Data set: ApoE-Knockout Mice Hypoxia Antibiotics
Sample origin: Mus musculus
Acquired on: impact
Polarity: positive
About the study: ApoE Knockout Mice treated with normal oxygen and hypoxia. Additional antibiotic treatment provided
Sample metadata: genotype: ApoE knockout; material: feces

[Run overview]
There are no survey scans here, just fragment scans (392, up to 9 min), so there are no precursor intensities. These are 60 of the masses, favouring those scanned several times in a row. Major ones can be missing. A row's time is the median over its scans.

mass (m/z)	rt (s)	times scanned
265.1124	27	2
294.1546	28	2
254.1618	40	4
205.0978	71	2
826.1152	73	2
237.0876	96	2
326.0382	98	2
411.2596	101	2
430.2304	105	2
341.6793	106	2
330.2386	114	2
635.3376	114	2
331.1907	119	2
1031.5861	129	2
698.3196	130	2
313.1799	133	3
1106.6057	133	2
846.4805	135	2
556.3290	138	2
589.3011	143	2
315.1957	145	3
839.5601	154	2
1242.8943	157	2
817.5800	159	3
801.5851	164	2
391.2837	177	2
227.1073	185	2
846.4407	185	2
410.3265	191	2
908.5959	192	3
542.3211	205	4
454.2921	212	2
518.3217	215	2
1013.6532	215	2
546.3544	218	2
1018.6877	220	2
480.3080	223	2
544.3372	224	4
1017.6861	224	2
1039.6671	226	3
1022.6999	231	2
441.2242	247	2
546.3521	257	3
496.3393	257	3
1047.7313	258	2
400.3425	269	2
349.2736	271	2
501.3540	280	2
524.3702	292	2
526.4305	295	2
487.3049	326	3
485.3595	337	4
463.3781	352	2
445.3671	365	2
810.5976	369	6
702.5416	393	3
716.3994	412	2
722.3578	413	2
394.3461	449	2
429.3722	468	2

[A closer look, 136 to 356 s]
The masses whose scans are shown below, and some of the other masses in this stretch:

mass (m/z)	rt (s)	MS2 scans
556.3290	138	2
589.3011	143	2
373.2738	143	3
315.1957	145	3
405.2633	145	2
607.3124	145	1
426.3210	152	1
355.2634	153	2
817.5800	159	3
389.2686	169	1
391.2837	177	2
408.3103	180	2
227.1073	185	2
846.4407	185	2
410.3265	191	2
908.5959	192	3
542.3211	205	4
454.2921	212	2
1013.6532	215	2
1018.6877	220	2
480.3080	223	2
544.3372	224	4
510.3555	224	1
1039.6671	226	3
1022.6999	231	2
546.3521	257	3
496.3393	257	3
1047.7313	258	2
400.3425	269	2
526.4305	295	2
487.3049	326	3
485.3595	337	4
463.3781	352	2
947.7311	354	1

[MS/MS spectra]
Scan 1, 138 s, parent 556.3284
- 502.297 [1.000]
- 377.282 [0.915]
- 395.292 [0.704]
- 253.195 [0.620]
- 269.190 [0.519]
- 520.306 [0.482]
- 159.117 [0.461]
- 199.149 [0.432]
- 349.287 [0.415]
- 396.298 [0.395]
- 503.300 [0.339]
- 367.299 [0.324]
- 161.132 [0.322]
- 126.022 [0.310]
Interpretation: The ion is C29H50NO7S+. (p = 1.00) Class: Steroids and steroid derivatives.

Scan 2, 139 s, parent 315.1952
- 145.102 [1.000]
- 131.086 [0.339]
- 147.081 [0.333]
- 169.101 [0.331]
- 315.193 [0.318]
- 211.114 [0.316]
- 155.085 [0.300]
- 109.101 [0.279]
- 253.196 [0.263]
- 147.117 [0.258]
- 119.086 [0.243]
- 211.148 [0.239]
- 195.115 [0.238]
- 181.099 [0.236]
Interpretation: The ion is C20H27O3+. (p = 0.99)

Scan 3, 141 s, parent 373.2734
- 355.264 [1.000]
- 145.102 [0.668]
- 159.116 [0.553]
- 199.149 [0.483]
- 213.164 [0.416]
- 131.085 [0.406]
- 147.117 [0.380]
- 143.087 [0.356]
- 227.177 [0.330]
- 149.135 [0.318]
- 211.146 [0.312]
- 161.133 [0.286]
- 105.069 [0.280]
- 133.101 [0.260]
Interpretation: The ion is C24H37O3+. (p = 1.00) Class: Steroids and steroid derivatives.

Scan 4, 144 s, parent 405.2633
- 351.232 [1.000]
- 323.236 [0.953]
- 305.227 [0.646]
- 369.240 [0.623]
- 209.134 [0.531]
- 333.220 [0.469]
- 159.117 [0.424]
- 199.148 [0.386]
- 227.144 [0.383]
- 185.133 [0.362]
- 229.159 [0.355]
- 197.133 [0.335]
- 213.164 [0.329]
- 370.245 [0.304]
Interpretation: C24H36O5, [M+H]+: 3a-7,12-diketo-cholanic-acid or an isomer (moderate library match). CC(CCC(=O)O)C1CCC2C3C(=O)CC4CC(O)CCC4(C)C3CC(=O)C12C. (Lipids and lipid-like molecules > Steroids and steroid derivatives)

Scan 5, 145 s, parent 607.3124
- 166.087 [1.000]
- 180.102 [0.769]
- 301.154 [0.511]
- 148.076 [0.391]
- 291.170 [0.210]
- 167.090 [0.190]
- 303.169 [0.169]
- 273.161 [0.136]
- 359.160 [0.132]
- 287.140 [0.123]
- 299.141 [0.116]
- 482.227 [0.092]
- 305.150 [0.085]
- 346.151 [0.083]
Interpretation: Ion C33H43N4O7+, likely [M+H]+ of C33H42N4O7; structure open. (p = 0.90) Class: Tetrapyrroles and derivatives.

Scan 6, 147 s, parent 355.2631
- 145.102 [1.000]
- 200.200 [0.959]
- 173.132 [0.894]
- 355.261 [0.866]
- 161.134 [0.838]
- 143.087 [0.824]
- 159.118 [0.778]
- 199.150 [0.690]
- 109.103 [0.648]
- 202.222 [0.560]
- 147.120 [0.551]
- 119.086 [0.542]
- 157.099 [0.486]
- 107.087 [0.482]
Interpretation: The ion is C24H35O2+. (p = 0.97)

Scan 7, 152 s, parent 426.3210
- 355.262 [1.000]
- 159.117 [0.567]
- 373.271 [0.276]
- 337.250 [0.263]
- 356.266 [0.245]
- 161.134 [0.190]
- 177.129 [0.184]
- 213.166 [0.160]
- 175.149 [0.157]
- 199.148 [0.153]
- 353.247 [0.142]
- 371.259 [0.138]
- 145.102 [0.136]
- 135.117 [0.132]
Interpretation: The ion is C24H44NO5+. (p = 1.00) Class: Steroids and steroid derivatives.

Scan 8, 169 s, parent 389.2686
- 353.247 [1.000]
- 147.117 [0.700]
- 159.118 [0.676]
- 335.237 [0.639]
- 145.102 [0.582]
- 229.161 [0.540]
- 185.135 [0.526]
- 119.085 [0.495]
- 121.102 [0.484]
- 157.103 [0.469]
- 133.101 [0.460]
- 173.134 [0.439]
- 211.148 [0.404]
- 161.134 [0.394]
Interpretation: The ion is C24H37O4+. (p = 1.00) Class: Steroids and steroid derivatives.

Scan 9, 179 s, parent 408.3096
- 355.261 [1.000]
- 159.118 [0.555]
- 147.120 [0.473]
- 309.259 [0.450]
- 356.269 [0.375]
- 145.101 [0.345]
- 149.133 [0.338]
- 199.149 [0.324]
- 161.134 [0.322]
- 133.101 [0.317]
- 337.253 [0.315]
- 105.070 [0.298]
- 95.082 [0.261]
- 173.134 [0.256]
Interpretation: The ion is C24H42NO4+. (p = 1.00) Class: Steroids and steroid derivatives.

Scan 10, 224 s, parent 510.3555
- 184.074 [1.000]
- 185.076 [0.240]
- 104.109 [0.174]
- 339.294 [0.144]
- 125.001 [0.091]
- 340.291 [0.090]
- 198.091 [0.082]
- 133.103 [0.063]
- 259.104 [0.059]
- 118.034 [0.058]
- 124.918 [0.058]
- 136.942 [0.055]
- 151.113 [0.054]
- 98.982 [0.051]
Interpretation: Ion C25H53NO7P+, likely [M+H]+ of C25H52NO7P; structure open. (p = 0.79)

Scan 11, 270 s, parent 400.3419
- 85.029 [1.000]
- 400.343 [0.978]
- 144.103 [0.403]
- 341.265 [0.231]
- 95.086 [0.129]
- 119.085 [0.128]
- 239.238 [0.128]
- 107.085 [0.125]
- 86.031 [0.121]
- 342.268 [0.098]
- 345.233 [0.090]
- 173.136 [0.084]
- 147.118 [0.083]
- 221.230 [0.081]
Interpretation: The ion is C23H46NO4+. (p = 0.98) Class: Fatty Acyls.

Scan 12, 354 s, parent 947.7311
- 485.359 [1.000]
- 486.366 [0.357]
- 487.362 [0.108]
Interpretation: Ion C58H100NaO8+, likely [2M+Na]+ of C29H50O4; structure open. (p = 0.91) Class: Prenol lipids. This ion alone may not settle the call.

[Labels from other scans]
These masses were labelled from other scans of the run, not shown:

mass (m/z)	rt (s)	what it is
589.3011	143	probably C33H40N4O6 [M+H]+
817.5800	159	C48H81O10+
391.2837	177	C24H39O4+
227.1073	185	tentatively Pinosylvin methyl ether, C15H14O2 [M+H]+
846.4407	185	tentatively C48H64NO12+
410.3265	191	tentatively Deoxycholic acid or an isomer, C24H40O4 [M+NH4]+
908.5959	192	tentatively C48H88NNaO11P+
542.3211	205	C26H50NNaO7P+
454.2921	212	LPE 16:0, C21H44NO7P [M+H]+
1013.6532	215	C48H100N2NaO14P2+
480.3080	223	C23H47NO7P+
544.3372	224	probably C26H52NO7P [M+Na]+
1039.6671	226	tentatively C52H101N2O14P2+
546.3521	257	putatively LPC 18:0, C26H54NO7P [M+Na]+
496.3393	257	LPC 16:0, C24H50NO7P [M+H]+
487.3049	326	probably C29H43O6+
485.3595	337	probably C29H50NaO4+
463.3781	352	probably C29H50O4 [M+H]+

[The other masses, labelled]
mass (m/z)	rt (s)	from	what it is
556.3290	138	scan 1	C29H50NO7S+
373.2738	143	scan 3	C24H37O3+
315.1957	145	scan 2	C20H27O3+
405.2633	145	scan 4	tentatively 3a-7,12-diketo-cholanic-acid or an isomer, C24H36O5 [M+H]+
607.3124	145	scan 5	probably C33H42N4O7 [M+H]+
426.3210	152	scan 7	C24H44NO5+
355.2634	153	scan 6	C24H35O2+
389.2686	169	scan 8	C24H37O4+
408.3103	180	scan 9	C24H42NO4+
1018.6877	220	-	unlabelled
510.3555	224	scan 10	probably C25H52NO7P [M+H]+
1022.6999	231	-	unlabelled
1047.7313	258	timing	probably [2M+H]+ of the molecule that gives 546.3521 (putatively LPC 18:0)
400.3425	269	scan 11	C23H46NO4+
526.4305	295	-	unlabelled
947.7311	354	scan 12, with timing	probably [2M+Na]+ of the molecule that gives 463.3781 (C29H50O4)

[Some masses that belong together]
- At 257 s, 2 masses probably come from one molecule, putatively LPC 18:0 (C26H54NO7P): 546.3521 [M+Na]+ and 1047.7313 [2M+H]+.
- At 352 s, 2 masses probably come from one molecule, C29H50O4: 463.3781 [M+H]+ and 947.7311 [2M+Na]+.